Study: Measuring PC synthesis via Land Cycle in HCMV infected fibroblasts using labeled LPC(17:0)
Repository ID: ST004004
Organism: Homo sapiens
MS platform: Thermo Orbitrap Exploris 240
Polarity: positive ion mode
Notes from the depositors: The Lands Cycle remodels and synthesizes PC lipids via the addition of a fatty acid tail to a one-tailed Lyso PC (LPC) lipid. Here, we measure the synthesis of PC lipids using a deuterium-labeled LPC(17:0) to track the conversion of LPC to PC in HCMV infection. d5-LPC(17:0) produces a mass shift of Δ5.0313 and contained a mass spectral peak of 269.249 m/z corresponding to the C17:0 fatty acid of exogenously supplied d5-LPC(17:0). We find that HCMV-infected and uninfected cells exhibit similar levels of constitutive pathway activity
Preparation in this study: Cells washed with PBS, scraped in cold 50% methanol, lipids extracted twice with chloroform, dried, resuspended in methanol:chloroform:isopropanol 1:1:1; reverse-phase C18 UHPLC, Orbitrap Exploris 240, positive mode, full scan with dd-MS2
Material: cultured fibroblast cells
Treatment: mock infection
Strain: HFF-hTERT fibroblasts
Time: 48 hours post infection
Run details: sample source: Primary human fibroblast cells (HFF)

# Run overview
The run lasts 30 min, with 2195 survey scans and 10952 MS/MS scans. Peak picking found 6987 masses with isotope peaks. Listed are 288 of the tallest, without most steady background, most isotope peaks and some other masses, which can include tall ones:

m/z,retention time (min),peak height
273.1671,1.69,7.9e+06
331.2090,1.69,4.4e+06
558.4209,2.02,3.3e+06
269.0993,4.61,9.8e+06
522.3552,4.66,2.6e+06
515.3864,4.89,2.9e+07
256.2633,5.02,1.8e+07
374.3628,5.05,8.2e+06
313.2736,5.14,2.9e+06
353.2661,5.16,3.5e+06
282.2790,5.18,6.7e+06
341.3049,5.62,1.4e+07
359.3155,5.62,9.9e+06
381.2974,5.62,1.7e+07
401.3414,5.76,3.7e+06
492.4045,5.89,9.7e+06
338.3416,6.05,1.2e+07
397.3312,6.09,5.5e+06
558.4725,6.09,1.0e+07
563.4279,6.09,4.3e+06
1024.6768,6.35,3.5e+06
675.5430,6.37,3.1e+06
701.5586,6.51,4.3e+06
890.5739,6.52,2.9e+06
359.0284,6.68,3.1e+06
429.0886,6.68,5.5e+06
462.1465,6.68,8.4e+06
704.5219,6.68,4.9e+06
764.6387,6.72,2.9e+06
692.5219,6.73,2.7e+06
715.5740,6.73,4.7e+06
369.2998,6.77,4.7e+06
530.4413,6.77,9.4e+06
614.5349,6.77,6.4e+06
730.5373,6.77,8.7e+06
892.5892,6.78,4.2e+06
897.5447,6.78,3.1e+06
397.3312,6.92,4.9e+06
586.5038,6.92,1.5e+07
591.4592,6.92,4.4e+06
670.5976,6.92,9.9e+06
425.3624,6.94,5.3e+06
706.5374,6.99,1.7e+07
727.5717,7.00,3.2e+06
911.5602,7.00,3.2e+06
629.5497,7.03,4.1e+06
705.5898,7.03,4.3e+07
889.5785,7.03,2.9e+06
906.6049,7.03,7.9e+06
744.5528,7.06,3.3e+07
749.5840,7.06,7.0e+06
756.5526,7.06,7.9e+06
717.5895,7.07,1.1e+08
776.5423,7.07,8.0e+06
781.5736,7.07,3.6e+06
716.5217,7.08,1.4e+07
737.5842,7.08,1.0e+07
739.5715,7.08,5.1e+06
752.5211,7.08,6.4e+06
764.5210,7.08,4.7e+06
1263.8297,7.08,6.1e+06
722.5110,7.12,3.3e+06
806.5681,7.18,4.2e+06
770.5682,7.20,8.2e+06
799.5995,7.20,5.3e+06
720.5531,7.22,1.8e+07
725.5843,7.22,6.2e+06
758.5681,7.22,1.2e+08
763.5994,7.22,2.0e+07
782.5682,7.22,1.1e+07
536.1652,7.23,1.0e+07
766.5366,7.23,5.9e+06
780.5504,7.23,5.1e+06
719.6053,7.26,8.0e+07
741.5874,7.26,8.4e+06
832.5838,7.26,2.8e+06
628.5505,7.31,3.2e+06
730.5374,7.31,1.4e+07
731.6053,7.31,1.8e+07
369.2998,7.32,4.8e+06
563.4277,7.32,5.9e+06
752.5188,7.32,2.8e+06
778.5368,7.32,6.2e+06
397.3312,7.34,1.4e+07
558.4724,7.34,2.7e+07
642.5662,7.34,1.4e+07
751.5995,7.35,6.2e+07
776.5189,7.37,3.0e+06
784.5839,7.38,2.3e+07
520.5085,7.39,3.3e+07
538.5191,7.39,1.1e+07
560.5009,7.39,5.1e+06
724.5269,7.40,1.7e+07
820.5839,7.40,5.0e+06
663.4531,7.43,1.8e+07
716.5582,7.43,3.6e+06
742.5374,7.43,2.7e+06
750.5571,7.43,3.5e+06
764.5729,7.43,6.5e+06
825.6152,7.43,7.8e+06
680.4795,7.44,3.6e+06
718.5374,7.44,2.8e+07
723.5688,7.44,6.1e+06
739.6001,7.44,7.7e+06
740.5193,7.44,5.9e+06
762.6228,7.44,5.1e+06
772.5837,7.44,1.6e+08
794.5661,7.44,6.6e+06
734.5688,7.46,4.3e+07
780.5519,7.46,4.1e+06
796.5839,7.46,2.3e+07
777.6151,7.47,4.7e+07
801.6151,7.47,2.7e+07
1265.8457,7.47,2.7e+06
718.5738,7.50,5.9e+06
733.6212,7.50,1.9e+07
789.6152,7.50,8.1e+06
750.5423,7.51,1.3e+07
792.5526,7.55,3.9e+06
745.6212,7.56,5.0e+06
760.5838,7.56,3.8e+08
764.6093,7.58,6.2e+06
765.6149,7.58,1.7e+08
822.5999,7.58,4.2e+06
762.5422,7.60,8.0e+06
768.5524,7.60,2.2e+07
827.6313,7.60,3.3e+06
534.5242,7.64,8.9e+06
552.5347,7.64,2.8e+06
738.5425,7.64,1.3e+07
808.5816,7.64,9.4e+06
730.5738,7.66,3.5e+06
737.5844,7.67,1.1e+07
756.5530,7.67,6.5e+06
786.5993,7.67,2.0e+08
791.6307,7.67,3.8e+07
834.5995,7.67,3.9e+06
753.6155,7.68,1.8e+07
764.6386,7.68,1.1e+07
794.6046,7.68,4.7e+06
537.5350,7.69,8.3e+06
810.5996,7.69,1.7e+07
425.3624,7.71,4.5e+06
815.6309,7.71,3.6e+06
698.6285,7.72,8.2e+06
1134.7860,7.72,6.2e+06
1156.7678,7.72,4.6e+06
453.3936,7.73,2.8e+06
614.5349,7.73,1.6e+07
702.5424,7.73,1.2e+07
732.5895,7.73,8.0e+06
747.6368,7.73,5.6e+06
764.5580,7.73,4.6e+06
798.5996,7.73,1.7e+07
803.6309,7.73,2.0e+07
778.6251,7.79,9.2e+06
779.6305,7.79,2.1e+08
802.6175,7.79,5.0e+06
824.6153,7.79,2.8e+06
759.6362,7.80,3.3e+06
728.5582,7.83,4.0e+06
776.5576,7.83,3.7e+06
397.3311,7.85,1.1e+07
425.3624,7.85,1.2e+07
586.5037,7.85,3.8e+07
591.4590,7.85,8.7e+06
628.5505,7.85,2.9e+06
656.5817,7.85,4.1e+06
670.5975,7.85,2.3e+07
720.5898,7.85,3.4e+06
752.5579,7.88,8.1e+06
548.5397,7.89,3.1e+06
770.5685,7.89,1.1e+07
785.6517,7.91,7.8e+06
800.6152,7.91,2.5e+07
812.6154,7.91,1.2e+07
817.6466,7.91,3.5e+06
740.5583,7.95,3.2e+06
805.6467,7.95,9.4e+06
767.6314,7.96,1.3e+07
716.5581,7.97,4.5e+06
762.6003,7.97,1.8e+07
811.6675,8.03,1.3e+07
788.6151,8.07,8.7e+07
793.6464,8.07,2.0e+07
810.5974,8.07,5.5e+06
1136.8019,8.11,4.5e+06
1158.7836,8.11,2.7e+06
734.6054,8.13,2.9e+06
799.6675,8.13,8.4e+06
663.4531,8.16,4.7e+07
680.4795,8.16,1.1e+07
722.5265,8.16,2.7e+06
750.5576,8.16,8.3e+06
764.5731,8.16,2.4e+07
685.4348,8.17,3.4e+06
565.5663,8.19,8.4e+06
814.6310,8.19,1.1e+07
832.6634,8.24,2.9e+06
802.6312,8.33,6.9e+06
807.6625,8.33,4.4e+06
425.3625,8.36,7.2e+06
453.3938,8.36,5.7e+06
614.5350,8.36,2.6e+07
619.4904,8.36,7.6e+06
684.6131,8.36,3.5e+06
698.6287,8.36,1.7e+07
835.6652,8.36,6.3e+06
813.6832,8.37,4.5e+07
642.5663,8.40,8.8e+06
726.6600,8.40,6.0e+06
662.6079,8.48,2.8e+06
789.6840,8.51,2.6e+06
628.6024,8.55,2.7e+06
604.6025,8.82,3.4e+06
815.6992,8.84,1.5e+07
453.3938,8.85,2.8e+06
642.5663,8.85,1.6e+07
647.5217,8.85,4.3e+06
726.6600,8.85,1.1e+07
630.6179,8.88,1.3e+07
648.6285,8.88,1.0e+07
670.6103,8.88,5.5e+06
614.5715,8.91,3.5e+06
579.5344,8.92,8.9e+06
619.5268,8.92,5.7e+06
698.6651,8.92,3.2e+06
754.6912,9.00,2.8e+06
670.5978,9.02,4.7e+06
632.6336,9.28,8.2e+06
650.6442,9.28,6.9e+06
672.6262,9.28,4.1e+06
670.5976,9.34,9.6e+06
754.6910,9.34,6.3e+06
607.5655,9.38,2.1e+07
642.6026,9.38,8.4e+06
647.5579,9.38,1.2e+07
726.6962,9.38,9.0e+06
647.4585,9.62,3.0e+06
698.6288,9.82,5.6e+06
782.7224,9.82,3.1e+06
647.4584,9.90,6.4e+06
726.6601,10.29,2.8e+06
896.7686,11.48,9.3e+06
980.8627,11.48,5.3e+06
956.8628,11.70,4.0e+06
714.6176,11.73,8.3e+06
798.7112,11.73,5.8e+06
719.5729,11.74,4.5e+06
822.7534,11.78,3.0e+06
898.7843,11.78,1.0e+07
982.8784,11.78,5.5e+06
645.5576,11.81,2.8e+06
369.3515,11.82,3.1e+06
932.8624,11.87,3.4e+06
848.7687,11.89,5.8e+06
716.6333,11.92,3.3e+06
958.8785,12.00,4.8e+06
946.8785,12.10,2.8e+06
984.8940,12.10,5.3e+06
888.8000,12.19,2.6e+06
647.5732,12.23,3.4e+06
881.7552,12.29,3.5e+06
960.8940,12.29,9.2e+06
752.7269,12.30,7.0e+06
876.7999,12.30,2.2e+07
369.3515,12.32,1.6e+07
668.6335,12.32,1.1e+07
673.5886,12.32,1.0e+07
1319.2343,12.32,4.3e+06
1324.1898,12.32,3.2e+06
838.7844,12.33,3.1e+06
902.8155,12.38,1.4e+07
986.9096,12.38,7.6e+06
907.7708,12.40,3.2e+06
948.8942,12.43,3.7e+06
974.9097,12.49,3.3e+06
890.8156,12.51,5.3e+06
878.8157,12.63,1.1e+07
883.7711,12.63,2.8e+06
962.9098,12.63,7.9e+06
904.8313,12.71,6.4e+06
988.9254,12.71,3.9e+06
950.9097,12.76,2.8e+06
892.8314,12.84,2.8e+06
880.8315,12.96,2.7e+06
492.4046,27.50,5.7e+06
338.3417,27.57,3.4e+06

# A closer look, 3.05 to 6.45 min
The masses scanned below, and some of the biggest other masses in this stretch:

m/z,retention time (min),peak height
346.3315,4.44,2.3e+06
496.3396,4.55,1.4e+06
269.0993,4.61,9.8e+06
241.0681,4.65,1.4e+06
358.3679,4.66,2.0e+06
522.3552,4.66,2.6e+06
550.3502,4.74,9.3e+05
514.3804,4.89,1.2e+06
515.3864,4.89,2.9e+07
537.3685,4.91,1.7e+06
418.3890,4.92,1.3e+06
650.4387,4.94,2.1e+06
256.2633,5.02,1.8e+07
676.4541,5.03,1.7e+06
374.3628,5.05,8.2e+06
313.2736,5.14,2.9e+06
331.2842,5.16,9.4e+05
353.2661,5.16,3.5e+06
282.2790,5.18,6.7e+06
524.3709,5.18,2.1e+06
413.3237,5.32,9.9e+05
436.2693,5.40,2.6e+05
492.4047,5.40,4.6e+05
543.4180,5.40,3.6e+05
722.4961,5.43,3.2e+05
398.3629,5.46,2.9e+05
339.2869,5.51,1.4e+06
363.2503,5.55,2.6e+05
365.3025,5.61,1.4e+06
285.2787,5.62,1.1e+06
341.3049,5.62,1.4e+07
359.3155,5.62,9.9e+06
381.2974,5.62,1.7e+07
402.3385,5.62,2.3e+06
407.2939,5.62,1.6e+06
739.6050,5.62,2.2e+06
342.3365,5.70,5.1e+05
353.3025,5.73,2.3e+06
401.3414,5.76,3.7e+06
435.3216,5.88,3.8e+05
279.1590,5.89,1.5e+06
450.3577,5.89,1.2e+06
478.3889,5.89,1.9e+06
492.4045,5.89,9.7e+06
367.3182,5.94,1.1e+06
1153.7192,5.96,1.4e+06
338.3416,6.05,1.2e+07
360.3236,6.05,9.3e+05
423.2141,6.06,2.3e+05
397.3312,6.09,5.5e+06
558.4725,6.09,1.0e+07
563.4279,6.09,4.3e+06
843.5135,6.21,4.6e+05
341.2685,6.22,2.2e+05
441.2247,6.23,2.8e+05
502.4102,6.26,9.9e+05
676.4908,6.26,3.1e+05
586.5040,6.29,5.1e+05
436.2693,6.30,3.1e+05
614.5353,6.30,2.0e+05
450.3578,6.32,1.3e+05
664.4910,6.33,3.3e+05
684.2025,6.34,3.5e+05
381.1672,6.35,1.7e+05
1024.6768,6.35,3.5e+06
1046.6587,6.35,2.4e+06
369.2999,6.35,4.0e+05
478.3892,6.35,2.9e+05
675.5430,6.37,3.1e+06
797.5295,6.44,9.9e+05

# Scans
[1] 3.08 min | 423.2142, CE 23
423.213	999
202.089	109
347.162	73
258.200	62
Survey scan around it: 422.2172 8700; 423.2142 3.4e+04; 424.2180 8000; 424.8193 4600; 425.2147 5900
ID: Ion formula probably C24H32NaO5+. This ion alone may not settle the call.

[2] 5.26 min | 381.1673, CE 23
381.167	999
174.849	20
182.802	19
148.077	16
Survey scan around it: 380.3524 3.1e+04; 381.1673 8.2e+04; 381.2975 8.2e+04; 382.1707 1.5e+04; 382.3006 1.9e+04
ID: Ion formula probably C21H26NaO5+. This ion alone may not settle the call. The spectrum may be mixed.

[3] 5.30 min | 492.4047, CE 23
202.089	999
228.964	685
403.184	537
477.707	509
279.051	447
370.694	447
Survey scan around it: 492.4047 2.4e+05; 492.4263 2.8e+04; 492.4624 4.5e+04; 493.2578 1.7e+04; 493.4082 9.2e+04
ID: Ion formula probably C30H54NO4+. A better scan would help confirm this. Some main peaks are unassigned, so the spectrum may be mixed.

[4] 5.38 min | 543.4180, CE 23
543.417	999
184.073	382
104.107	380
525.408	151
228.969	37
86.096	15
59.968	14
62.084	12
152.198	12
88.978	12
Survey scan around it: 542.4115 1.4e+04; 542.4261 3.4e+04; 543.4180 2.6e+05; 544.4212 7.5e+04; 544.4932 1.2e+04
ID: Mass differences fit H2O to 525.408. Formula candidates: C30H59N2O4S+, score 0.76. Top candidate: [M+H]+ of C30H58N2O4S. Assuming C30H59N2O4S+: assigned ions: 525.408 C30H57N2O3S+, 104.107 C5H14NO+.

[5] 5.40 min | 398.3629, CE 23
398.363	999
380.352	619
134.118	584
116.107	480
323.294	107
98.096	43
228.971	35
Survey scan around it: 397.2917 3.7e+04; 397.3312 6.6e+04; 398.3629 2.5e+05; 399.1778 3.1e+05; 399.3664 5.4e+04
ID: Tentatively the lipid FA 18:1 amide of diisopropanolamine (C24H47NO3, [M+H]+).
Fragment ions: m/z 398.363 precursor; m/z 380.352 C24H46NO2+ loss of H2O; m/z 323.294 C21H39O2+ loss of C3H9NO; m/z 134.118 C6H16NO2+; m/z 116.107 C6H14NO+; m/z 98.096 C6H12N+

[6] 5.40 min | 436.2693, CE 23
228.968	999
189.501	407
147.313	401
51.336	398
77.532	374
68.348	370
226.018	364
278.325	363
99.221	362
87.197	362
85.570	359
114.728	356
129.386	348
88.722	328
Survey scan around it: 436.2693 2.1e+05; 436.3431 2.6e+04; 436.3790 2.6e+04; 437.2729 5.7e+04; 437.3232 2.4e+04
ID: Ion formula probably C24H38NO6+. A better scan would help confirm this. Some main peaks are unassigned, so the spectrum may be mixed.

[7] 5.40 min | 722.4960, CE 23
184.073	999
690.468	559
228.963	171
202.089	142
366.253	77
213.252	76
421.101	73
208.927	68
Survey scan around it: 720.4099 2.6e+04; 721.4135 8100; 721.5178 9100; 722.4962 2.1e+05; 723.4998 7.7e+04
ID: Ion formula C37H73NO10P+; adduct and structure open. Class: Glycerophospholipids.
Fragment ions: m/z 690.468 C36H69NO9P+ loss of CH4O; m/z 184.073 C5H15NO4P+

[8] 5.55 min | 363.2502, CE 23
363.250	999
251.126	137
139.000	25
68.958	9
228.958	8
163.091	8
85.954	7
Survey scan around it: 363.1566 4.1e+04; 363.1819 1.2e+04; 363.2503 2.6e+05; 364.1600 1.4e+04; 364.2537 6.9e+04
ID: Ion formula C20H36NaO4+; adduct and structure open. Class: Fatty Acyls.
Ranked candidates for C20H36O4 [M+Na]+: Bis(2-ethylhexyl), CCCCC(CC)COC(=O)C=CC(=O)OCC(CC)CCCC, p=21%; dioctan-2-yl (Z)-but-2-enedioate, CCCCCCC(C)OC(=O)C=CC(=O)OC(C)CCCCCC, p=3%; other, p=76%
Fragment ions: m/z 363.250 precursor; m/z 251.126 C12H20NaO4+; m/z 139.000 C4H4NaO4+

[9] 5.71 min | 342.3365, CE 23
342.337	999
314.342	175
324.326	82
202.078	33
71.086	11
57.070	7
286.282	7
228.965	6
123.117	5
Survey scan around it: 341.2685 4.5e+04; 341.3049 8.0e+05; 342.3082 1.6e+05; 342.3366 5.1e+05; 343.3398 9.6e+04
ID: Likely formula C21H43NO2 ([M+H]+, ion C21H44NO2+).
Fragment ions: m/z 342.337 precursor; m/z 324.326 C21H42NO+ loss of H2O; m/z 314.342 C20H44NO+ loss of CO; m/z 71.086 C5H11+

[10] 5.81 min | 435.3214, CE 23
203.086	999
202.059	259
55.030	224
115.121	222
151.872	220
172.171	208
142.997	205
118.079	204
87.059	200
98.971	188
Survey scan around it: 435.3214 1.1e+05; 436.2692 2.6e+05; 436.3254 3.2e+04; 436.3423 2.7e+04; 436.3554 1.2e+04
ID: Formula candidates: C25H43N2O4+, score 0.10.

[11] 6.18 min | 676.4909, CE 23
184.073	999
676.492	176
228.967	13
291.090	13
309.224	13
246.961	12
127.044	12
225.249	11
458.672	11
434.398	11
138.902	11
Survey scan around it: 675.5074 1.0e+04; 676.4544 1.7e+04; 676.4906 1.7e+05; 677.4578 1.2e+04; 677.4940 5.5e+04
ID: Level 3: PC 28:1 | C36H70NO8P | [M+H]+. Sum composition; the individual chains are not resolved.
Fragment ions: m/z 676.492 precursor; m/z 184.073 C5H15NO4P+

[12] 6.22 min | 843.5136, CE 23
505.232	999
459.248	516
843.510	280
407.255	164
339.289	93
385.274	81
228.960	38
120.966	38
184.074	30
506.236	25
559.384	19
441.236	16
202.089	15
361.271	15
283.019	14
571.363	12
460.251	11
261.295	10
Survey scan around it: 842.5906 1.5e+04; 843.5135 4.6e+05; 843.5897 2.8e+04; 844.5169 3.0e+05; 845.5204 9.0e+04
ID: Likely formula C46H77O10P ([M+Na]+, ion C46H77NaO10P+). Class: Glycerophospholipids.
Fragment ions: m/z 843.510 precursor; m/z 505.232 C25H39NaO7P+; m/z 459.248 C21H41NaO7P+; m/z 385.274 C25H37O3+; m/z 339.289 C21H39O3+

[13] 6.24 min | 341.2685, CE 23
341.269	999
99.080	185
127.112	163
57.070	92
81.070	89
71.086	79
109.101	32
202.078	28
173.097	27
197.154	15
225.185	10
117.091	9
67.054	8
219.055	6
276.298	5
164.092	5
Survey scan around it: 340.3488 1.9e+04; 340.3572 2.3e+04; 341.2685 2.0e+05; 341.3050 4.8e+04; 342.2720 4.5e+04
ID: Ion formula C20H37O4+; adduct and structure open.
Fragment ions: m/z 341.269 precursor; m/z 225.185 C14H25O2+; m/z 197.154 C12H21O2+; m/z 173.097 C12H13O+; m/z 127.112 C8H15O+; m/z 117.091 C6H13O2+; m/z 109.101 C8H13+; m/z 99.080 C6H11O+; m/z 81.070 C6H9+; m/z 71.086 C5H11+; m/z 67.054 C5H7+; m/z 57.070 C4H9+

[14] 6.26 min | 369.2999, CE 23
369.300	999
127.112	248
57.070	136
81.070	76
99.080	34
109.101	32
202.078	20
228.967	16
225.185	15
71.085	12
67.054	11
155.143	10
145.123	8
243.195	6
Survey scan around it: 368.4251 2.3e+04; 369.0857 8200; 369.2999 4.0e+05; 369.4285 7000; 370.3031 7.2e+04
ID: Ion formula C22H41O4+; adduct and structure open. Class: Fatty Acyls. May be an in-source fragment.
Fragment ions: m/z 369.300 precursor; m/z 225.185 C14H25O2+; m/z 155.143 C10H19O+; m/z 127.112 C8H15O+; m/z 109.101 C8H13+; m/z 99.080 C6H11O+; m/z 81.070 C6H9+; m/z 71.085 C5H11+; m/z 67.054 C5H7+; m/z 57.070 C4H9+

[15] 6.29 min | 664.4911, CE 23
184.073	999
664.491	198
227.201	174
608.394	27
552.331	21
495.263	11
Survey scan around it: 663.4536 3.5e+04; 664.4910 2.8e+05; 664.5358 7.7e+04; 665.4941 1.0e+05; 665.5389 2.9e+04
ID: Lipid: PC 27:0 (C35H70NO8P, [M+H]+).
Fragment ions: m/z 664.491 precursor; m/z 227.201 C14H27O2+; m/z 184.073 C5H15NO4P+

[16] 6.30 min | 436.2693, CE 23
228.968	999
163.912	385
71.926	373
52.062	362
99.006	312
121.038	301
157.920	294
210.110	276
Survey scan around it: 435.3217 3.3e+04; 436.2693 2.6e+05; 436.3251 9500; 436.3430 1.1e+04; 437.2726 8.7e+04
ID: Ion formula probably C24H38NO6+. This ion alone may not settle the call. Some main peaks are unassigned, so the spectrum may be mixed.

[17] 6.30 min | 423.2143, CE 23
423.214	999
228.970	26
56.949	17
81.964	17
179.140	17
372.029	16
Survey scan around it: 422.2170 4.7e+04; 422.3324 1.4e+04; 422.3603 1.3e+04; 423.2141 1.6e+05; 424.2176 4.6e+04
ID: Ion formula probably C24H32NaO5+. This ion alone may not settle the call.

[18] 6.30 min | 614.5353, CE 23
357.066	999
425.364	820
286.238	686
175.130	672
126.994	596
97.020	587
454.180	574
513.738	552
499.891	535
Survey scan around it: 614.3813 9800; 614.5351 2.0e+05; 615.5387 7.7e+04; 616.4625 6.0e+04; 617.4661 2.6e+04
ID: Ion formula probably C36H72NO6+. Some main peaks are unassigned, so the spectrum may be mixed.

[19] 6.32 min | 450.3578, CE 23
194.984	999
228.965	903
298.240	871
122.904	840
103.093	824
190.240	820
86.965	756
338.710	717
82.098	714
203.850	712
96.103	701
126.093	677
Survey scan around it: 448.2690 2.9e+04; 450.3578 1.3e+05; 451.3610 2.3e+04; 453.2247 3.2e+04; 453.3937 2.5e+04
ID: Ion formula probably C27H48NO4+. A better scan would help confirm this. Some main peaks are unassigned, so the spectrum may be mixed.

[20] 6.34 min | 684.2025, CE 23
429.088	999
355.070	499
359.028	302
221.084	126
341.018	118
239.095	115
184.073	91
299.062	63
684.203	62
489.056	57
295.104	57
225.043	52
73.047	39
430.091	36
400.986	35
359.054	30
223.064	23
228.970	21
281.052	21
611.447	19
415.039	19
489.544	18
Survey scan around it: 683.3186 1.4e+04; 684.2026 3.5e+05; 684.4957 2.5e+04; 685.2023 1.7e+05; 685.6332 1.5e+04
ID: Likely siloxane background ion.

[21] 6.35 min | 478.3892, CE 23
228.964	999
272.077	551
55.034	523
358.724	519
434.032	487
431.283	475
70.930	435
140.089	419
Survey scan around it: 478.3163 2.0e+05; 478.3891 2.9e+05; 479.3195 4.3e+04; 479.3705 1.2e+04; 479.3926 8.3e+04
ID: Ion formula probably C29H52NO4+. A better scan would help confirm this. Some main peaks are unassigned, so the spectrum may be mixed.

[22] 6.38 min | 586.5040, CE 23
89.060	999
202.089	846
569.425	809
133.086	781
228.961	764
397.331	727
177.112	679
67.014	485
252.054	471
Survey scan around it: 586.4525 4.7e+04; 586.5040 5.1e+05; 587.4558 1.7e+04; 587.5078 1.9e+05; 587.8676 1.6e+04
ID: Ion formula probably C34H68NO6+.

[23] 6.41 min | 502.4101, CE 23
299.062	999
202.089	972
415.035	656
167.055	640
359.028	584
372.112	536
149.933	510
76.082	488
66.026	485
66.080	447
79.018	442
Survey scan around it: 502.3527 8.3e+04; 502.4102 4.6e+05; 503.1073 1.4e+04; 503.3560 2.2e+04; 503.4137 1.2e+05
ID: Likely siloxane background ion. A better scan would help confirm this.

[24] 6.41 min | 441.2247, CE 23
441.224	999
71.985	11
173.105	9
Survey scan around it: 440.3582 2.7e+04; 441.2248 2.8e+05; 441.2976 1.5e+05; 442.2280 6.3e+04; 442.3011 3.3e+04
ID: Ion formula probably C24H34NaO6+. A better scan would help confirm this.

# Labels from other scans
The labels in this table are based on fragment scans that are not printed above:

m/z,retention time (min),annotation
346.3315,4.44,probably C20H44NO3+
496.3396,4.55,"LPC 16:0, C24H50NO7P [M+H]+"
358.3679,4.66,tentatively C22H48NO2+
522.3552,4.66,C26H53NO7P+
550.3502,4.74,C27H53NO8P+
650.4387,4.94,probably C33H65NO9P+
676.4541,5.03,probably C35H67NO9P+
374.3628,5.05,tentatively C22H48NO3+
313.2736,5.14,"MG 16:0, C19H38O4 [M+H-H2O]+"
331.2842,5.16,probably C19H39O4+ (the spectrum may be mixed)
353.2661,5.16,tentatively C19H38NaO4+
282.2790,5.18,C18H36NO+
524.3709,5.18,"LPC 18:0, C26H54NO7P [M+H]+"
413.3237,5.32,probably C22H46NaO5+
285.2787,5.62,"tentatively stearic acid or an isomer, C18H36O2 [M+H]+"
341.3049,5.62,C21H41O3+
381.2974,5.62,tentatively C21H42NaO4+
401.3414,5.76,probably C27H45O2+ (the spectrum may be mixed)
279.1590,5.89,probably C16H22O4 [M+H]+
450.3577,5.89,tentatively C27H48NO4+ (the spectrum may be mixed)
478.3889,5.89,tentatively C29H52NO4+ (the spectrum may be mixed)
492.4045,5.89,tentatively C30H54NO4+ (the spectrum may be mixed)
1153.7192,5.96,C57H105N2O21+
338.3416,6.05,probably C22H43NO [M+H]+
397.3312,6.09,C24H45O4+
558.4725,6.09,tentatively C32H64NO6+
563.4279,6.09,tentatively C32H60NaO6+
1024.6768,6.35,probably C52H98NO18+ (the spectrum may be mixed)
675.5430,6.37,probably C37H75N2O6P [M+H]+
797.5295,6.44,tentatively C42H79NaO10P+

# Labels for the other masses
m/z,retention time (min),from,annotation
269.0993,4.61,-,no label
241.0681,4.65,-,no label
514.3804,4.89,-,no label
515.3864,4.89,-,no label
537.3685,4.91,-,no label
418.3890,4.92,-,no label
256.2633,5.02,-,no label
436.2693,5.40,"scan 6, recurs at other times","tentatively C24H38NO6+ (the spectrum may be mixed) (perhaps background, or a peak's tail)"
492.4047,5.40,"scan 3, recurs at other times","tentatively C30H54NO4+ (the spectrum may be mixed) (perhaps background, or a peak's tail)"
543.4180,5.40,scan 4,no label
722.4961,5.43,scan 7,C37H73NO10P+
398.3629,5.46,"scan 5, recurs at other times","tentatively FA 18:1 amide of diisopropanolamine, C24H47NO3 [M+H]+, usually a lab contaminant (perhaps background, or a peak's tail)"
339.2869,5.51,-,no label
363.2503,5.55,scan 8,C20H36NaO4+
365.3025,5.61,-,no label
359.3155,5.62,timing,probably [M+H]+ of the molecule that gives 381.2974 (tentatively C21H42O4)
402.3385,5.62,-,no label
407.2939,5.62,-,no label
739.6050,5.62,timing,probably [2M+Na]+ of the molecule that gives 381.2974 (tentatively C21H42O4)
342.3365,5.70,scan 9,probably C21H43NO2 [M+H]+
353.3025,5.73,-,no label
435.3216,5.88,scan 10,no label
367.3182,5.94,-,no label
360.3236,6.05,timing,probably [M+Na]+ of the molecule that gives 338.3416 (C22H43NO)
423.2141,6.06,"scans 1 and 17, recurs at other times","tentatively C24H32NaO5+ (perhaps background, or a peak's tail)"
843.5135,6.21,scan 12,probably C46H77O10P [M+Na]+
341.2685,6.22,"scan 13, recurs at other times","C20H37O4+ (perhaps background, or a peak's tail)"
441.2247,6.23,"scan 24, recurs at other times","tentatively C24H34NaO6+ (perhaps background, or a peak's tail)"
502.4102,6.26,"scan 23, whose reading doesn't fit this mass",no label
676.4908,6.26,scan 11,"PC 28:1, C36H70NO8P [M+H]+"
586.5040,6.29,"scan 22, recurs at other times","tentatively C34H68NO6+ (perhaps background, or a peak's tail)"
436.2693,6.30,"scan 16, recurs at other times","tentatively C24H38NO6+ (the spectrum may be mixed) (perhaps background, or a peak's tail)"
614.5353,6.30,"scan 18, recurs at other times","tentatively C36H72NO6+ (the spectrum may be mixed) (perhaps background, or a peak's tail)"
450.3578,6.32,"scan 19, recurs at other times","tentatively C27H48NO4+ (the spectrum may be mixed) (perhaps background, or a peak's tail)"
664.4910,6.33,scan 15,"PC 27:0, C35H70NO8P [M+H]+"
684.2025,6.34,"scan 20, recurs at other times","probably a siloxane background ion (perhaps background, or a peak's tail)"
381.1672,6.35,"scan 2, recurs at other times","tentatively C21H26NaO5+ (the spectrum may be mixed) (perhaps background, or a peak's tail)"
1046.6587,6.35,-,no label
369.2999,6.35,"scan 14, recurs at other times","C22H41O4+ (perhaps background, or a peak's tail)"
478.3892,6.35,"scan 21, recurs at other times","tentatively C29H52NO4+ (the spectrum may be mixed) (perhaps background, or a peak's tail)"

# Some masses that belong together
- At 5.62 min, 3 masses probably come from one molecule, C21H42O4: 381.2974 [M+Na]+, 359.3155 [M+H]+ and 739.6050 [2M+Na]+.
- At 6.05 min, 2 masses probably come from one molecule, C22H43NO: 338.3416 [M+H]+ and 360.3236 [M+Na]+.